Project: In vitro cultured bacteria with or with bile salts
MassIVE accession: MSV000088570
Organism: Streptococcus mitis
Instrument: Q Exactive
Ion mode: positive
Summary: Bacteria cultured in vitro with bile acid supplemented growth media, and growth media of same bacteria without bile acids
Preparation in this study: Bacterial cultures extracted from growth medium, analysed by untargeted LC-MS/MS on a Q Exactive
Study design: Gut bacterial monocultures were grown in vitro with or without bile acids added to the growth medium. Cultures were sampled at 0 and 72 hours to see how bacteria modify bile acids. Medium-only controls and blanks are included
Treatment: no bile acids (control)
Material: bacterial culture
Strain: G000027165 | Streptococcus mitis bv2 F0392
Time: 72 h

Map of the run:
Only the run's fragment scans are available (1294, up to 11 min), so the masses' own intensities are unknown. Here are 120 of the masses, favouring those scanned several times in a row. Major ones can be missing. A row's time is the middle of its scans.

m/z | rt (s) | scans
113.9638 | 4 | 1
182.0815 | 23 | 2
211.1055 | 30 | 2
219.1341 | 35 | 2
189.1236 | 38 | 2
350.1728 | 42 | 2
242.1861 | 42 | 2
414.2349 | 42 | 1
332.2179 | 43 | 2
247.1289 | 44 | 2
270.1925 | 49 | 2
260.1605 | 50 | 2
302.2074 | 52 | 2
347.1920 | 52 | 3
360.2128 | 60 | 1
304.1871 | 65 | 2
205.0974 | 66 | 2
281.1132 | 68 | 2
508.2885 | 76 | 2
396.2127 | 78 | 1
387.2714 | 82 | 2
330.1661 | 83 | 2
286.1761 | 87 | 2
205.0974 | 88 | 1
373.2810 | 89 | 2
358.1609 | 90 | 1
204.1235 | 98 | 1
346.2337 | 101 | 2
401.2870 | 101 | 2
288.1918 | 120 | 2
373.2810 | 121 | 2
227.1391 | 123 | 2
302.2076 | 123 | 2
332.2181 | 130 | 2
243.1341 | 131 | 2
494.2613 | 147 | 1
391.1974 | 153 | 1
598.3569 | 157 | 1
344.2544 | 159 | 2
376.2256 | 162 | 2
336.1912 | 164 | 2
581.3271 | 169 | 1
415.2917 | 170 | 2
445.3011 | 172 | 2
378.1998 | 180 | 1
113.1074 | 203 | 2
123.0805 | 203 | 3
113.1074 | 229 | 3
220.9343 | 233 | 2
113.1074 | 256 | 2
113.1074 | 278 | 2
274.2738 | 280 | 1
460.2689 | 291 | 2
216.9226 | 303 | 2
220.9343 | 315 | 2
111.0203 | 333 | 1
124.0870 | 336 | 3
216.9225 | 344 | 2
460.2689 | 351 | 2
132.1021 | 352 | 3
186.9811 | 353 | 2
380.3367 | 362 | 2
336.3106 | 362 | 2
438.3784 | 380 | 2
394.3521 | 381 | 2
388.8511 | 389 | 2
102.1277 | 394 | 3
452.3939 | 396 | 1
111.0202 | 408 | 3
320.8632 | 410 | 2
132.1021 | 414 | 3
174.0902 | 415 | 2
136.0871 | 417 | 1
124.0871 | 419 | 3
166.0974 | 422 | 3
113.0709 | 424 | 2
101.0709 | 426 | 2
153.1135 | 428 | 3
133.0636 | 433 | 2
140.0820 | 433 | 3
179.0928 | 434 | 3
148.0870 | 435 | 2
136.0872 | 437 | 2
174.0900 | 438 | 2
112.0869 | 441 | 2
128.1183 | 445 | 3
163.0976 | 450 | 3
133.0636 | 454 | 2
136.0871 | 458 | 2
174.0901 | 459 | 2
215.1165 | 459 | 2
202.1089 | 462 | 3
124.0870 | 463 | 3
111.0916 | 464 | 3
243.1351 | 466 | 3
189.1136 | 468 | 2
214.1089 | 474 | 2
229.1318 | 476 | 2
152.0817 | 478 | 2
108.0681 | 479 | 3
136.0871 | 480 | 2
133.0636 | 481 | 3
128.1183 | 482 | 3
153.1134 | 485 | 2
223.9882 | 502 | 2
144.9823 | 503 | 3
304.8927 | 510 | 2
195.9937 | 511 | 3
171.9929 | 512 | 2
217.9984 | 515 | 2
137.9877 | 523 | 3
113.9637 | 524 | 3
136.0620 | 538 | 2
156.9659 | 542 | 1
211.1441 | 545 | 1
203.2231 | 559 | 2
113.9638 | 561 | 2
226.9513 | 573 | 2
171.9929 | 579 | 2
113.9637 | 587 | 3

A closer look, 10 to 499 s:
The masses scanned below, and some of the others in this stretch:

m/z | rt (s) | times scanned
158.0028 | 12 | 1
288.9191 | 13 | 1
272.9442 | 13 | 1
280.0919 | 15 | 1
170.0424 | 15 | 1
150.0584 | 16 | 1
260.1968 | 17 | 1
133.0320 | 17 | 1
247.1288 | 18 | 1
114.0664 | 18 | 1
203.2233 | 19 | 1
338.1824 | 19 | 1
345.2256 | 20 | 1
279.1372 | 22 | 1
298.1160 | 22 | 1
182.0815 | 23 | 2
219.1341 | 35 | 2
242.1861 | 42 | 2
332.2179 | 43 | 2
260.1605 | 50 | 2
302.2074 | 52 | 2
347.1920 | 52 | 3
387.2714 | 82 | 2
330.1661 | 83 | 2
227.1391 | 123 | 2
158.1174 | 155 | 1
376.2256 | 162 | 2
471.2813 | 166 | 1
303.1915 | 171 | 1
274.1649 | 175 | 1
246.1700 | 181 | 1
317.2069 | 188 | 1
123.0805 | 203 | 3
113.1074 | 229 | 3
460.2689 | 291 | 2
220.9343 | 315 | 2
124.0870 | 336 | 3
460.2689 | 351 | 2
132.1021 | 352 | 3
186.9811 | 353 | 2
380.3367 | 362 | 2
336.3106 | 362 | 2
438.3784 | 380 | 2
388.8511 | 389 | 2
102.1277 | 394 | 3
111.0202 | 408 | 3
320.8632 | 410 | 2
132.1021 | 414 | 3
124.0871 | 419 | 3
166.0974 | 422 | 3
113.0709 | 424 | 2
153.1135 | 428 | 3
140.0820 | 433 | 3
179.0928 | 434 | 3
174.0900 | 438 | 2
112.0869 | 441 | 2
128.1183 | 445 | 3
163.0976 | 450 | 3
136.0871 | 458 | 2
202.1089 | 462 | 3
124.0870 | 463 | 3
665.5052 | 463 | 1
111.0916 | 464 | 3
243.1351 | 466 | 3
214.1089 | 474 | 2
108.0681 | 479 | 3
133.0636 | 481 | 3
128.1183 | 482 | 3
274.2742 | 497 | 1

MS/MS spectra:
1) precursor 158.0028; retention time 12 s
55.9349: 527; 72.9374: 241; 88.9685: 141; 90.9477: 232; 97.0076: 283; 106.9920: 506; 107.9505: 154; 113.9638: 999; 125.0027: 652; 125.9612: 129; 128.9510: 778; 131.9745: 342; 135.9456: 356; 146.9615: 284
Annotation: Reads as inorganic or metal-containing ion. (p = 0.80)

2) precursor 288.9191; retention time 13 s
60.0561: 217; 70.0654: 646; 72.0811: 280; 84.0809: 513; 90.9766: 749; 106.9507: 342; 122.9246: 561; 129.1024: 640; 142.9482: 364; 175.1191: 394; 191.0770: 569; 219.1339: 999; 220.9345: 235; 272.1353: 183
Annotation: By mass alone: 84.0809 C5H10N+, 72.0811 C4H10N+, 70.0654 C4H8N+. Often a marker: 84.0809 (lysine or pipecolate immonium), 70.0654 (proline immonium); isomers are possible.

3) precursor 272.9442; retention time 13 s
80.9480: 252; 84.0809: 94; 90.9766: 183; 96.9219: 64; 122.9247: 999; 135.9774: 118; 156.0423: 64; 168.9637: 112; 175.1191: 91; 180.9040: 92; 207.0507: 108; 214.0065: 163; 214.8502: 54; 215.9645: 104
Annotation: Reads as inorganic or metal-containing ion. A better scan would help confirm this. (p = 0.78)

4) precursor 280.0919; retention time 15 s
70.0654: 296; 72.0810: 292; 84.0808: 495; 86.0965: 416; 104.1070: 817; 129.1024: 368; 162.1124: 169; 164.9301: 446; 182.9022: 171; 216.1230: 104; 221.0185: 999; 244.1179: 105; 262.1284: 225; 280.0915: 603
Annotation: Losses from the precursor: C3H9N to 221.0185. [M+Na]+ of C8H20NO6P; best candidate, uncertain: Glycero-3-phosphocholine, C[N+](C)(C)CCOP(=O)([O-])OCC(O)CO. (p = 0.58). Class: Glycerophospholipids.
Chance of each structure for C8H20NO6P [M+Na]+: Glycero-3-phosphocholine, C[N+](C)(C)CCOP(=O)([O-])OCC(O)CO 58% | beta-glycerylphosphocholine, C[N+](C)(C)CCOP(=O)([O-])OC(CO)CO 7% | something else 35%

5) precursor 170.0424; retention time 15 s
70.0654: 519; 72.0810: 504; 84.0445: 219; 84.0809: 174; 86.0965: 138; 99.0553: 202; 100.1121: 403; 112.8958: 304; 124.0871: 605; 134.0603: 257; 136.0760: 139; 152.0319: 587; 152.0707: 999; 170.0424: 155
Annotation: Losses from the precursor: H2O to 152.0319. Ion formula C5H9NNaO4+; adduct and structure open. Some main peaks are unassigned, so the spectrum may be mixed.

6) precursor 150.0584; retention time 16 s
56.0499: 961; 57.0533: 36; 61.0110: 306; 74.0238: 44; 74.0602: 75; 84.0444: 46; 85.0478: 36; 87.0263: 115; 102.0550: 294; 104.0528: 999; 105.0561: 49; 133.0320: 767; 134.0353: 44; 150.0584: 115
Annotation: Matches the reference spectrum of Methionine. Formula C5H11NO2S, ion [M+H]+, structure CSCCC(N)C(=O)O. Belongs to Carboxylic acids and derivatives.

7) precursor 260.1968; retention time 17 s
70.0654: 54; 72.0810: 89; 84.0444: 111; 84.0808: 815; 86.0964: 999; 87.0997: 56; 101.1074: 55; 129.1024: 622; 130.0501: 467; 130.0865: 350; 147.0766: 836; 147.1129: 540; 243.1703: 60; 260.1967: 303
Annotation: Ion C12H26N3O3+, likely [M+H]+ of C12H25N3O3; structure open. (p = 0.97). Class: Carboxylic acids and derivatives.
Chance of each structure for C12H25N3O3 [M+H]+: Lysyl-Isoleucine, CCC(C)C(NC(=O)C(N)CCCCN)C(=O)O 9% | isoleucyl-lysine, CCC(C)C(N)C(=O)NC(CCCCN)C(=O)O 5% | H-Lys-Leu-OH, CC(C)CC(NC(=O)C(N)CCCCN)C(=O)O 5% | 6-amino-2-(2-aminohexanoylamino)hexanoic acid, CCCCC(N)C(=O)NC(CCCCN)C(=O)O 3% | something else 78%

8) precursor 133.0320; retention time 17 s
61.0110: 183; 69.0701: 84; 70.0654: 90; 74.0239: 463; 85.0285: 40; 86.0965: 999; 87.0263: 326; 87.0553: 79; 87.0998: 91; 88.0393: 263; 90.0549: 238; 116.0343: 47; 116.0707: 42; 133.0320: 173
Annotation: Elutes with scan 6, and together they fit one molecule, C5H11NO2S, as [M+H]+ there and [M+H-NH3]+ here. Going by this scan only: Losses from the precursor: CH2O2 to 87.0263. By mass alone: 87.0553 C3H7N2O+, 69.0701 C5H9+.

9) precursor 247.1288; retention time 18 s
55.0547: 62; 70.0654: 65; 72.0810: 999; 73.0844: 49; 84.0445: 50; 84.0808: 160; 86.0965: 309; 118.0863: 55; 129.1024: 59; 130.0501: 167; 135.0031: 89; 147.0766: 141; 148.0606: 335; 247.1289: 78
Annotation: Ion C10H19N2O5+, likely [M+H]+ of C10H18N2O5; structure open. (p = 1.00) Class: Carboxylic acids and derivatives.

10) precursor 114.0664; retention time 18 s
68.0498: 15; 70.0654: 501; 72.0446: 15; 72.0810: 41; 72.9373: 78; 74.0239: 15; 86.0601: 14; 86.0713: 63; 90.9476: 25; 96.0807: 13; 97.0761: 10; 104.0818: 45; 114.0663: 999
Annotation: Losses from the precursor: CO to 86.0713. Ion formula C4H8N3O+; adduct and structure open.

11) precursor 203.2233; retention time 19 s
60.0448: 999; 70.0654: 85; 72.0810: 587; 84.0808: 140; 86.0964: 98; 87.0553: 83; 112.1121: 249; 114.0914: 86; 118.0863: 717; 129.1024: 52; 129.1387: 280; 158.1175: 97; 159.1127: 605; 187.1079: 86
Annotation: Ion formula C10H27N4+; adduct and structure open. Some main peaks are unassigned, so the spectrum may be mixed.

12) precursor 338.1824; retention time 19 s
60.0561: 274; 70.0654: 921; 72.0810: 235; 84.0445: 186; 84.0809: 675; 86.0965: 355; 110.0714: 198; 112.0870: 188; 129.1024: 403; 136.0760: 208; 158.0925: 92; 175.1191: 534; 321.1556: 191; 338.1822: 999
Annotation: Losses from the precursor: NH3 to 321.1556. Tentatively Kyotorphin, N=C(N)NCCCC(NC(=O)C(N)Cc1ccc(O)cc1)C(=O)O or a related isomer (C15H23N5O4, [M+H]+). (p = 0.51). Class: Carboxylic acids and derivatives.
Chance of each structure for C15H23N5O4 [M+H]+: Kyotorphin, N=C(N)NCCCC(NC(=O)C(N)Cc1ccc(O)cc1)C(=O)O 40% | Arginyltyrosine, N=C(N)NCCCC(N)C(=O)NC(Cc1ccc(O)cc1)C(=O)O 38% | something else 22%

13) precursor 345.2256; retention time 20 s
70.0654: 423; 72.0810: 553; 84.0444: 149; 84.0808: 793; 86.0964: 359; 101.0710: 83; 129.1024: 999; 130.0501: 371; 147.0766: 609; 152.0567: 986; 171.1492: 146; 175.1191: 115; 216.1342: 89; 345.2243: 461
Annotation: Ion formula probably C14H29N6O4+. A better scan would help confirm this. (p = 0.71)

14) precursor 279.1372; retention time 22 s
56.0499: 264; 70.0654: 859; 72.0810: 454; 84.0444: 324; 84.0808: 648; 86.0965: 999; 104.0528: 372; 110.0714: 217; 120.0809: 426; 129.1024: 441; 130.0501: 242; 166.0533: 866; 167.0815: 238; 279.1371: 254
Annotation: Ion C11H23N2O4S+, likely [M+H]+ of C11H22N2O4S; structure open. (p = 0.87). Class: Carboxylic acids and derivatives.
Chance of each structure for C11H22N2O4S [M+H]+: Ile-Met(O), CCC(C)C(N)C(=O)NC(CC[S+](C)[O-])C(=O)O 6% | CC(C)CC(N)C(=O)NC(CCS(C)=O)C(=O)O 4% | something else 90%

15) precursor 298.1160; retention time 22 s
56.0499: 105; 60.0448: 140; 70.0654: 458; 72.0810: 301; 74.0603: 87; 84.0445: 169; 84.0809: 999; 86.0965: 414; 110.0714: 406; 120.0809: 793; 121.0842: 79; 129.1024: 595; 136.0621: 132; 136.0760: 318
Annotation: Ion formula probably C11H21KN3O4+. Another ion of the same compound would help confirm this. (p = 0.71)

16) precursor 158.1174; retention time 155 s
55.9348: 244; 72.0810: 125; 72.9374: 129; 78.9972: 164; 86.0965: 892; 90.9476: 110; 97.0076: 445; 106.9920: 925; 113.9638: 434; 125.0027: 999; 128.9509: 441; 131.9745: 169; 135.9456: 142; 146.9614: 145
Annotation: Ion formula C8H16NO2+; adduct and structure open. May be an in-source fragment. Some main peaks are unassigned, so the spectrum may be mixed.

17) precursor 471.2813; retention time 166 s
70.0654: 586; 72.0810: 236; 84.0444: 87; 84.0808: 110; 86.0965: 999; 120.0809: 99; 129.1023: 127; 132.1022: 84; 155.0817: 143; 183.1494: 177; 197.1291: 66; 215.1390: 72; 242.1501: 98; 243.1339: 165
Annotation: Ion C22H39N4O7+, likely [M+H]+ of C22H38N4O7; structure open. (p = 0.98)

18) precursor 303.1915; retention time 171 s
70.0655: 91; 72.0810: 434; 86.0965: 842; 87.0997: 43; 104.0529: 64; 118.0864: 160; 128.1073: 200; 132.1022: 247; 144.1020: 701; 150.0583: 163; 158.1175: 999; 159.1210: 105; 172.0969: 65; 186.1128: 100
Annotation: Ion C14H27N2O5+, likely [M+H]+ of C14H26N2O5; structure open. (p = 0.97)

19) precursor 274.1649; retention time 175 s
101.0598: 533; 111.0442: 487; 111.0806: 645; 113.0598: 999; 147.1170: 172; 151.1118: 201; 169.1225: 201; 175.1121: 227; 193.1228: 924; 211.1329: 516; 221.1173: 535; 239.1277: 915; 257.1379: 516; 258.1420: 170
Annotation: Ion formula C13H24NO5+; adduct and structure open. (p = 1.00)

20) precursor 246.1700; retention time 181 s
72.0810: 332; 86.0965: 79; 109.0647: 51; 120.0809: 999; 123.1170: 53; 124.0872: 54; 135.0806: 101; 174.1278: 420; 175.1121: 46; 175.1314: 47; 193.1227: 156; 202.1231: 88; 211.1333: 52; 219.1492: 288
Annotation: Ion formula C12H24NO4+; adduct and structure open. (p = 1.00)

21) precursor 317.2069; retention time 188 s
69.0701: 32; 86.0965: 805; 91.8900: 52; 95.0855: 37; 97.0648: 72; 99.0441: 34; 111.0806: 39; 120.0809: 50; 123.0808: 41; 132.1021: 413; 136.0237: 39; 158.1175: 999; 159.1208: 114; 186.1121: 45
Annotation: Ion C15H29N2O5+, likely [M+H]+ of C15H28N2O5; structure open. (p = 0.96) Class: Carboxylic acids and derivatives.

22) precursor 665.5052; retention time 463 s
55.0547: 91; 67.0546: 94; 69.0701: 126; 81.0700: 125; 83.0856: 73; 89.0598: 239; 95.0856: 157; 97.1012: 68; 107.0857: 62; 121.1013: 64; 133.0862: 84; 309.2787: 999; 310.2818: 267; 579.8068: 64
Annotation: By mass alone: 95.0856 C7H11+, 89.0598 C4H9O2+, 81.0700 C6H9+, 69.0701 C5H9+, 67.0546 C5H7+. Often a marker: 89.0598 (polyethylene glycol unit); isomers are possible.

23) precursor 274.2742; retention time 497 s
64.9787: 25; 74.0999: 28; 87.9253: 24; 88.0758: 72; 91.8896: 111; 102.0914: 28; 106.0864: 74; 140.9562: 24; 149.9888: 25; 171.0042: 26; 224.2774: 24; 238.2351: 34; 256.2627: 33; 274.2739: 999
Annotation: Losses from the precursor: H2O to 256.2627. Ion formula C16H36NO2+; adduct and structure open.

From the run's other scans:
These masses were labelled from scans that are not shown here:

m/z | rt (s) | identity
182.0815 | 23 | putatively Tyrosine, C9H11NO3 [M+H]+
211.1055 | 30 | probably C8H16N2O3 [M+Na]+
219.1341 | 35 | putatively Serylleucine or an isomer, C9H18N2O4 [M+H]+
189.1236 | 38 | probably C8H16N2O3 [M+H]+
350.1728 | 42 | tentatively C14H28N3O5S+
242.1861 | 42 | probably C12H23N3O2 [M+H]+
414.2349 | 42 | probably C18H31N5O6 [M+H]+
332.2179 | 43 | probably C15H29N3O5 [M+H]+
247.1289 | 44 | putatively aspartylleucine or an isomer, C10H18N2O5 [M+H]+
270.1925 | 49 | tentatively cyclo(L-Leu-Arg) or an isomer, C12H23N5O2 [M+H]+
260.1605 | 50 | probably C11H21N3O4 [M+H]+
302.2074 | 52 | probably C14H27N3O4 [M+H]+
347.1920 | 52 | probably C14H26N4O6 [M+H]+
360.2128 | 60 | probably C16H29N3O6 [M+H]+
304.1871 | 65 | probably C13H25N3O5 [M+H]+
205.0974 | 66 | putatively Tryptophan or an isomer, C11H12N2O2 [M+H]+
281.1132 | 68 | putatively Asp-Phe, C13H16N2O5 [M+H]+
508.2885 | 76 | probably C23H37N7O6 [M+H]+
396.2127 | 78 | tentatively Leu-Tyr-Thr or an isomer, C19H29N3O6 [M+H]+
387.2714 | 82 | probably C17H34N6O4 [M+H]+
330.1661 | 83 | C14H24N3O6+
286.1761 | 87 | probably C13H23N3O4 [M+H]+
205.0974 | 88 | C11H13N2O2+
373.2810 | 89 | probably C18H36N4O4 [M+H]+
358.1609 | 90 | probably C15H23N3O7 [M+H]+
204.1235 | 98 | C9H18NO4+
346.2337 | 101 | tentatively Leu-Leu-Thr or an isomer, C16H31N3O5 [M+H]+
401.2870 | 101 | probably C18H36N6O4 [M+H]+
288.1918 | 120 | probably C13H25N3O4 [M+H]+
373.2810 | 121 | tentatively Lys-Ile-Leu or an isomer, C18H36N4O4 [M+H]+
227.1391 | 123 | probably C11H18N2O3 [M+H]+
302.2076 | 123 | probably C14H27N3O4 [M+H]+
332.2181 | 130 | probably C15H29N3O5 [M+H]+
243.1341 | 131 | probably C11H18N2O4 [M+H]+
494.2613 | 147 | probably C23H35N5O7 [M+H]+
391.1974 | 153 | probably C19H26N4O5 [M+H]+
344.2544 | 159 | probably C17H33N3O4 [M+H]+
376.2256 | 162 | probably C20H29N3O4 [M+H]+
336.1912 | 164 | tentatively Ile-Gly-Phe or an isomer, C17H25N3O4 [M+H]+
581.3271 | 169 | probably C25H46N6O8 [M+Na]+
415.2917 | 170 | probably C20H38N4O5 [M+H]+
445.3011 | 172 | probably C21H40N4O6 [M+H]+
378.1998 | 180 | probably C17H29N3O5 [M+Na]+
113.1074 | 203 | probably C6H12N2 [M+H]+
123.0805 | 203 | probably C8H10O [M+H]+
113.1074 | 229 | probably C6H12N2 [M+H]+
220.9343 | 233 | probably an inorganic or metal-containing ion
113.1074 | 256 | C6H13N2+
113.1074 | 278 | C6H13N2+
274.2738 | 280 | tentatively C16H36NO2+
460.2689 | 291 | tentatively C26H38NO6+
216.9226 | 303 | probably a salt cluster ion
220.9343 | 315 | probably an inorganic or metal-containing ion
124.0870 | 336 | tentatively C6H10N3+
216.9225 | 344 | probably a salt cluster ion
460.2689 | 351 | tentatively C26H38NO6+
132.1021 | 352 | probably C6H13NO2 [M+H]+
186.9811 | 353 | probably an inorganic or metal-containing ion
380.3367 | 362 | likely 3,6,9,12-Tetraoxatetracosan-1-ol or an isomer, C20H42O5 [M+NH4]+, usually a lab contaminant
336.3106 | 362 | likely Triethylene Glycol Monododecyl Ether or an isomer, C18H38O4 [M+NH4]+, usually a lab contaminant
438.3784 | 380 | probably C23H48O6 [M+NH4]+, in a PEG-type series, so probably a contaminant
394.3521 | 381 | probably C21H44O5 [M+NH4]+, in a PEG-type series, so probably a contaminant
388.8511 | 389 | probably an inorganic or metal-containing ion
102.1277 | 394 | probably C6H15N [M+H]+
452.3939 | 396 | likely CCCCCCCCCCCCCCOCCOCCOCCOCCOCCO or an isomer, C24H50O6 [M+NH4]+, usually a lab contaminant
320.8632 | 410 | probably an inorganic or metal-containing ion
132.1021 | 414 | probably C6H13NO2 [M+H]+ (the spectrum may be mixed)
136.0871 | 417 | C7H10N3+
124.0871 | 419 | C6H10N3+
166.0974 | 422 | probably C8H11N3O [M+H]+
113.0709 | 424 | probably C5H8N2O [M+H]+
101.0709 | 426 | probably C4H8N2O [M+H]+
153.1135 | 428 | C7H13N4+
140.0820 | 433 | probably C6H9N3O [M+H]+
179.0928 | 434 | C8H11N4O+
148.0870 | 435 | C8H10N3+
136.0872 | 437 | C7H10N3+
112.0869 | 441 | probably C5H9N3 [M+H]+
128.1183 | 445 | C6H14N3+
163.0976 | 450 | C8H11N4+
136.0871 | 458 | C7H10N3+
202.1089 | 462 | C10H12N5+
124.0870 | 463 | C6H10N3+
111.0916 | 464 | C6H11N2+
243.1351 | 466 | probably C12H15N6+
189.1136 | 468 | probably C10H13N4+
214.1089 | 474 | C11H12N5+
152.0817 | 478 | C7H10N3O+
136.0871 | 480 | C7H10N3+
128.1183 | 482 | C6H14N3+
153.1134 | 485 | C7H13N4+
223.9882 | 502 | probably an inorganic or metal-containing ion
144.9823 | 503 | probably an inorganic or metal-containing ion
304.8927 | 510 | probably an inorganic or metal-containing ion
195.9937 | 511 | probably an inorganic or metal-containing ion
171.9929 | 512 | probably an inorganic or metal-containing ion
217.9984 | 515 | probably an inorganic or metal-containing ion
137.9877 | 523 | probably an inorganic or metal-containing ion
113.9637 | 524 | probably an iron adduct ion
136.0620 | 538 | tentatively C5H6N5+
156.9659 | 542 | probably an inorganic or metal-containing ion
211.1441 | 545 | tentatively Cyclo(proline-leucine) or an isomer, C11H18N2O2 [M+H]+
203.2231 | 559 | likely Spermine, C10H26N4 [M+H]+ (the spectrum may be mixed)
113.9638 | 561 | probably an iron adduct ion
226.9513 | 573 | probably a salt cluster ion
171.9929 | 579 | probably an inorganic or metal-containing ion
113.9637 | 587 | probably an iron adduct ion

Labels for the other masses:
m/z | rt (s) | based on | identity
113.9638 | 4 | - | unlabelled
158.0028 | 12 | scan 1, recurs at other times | probably an inorganic or metal-containing ion (perhaps background, or a peak's tail)
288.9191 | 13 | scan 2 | unlabelled
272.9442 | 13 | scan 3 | probably an inorganic or metal-containing ion
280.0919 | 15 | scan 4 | tentatively Glycero-3-phosphocholine, C8H20NO6P [M+Na]+
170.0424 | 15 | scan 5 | probably C5H9NNaO4+ (the spectrum may be mixed)
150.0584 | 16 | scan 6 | putatively Methionine, C5H11NO2S [M+H]+
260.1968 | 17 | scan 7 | probably C12H25N3O3 [M+H]+
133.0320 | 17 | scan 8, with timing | probably [M+H-NH3]+ of the molecule that gives 150.0584 (putatively Methionine)
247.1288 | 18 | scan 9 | probably C10H18N2O5 [M+H]+
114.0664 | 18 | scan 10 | probably C4H8N3O+
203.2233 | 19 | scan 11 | probably C10H27N4+ (the spectrum may be mixed)
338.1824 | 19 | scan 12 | tentatively Kyotorphin or an isomer, C15H23N5O4 [M+H]+
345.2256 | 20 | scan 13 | tentatively C14H29N6O4+
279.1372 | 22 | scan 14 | probably C11H22N2O4S [M+H]+
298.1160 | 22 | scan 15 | tentatively C11H21KN3O4+
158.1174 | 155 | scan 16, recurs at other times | probably C8H16NO2+ (the spectrum may be mixed) (perhaps background, or a peak's tail)
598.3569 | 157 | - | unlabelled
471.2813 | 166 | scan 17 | probably C22H38N4O7 [M+H]+
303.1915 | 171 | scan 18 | probably C14H26N2O5 [M+H]+
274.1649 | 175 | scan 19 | C13H24NO5+
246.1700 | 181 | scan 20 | C12H24NO4+
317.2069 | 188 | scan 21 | probably C15H28N2O5 [M+H]+
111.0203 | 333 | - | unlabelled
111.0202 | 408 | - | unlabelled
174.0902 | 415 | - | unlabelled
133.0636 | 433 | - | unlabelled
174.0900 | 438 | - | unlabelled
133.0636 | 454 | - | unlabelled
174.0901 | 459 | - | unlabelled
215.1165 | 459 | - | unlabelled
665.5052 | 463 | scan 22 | unlabelled
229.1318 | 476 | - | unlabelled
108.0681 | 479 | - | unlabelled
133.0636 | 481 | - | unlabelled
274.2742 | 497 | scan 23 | probably C16H36NO2+

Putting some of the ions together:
- At 16 s, 2 masses probably come from one molecule, putatively Methionine (C5H11NO2S): 150.0584 [M+H]+ and 133.0320 [M+H-NH3]+.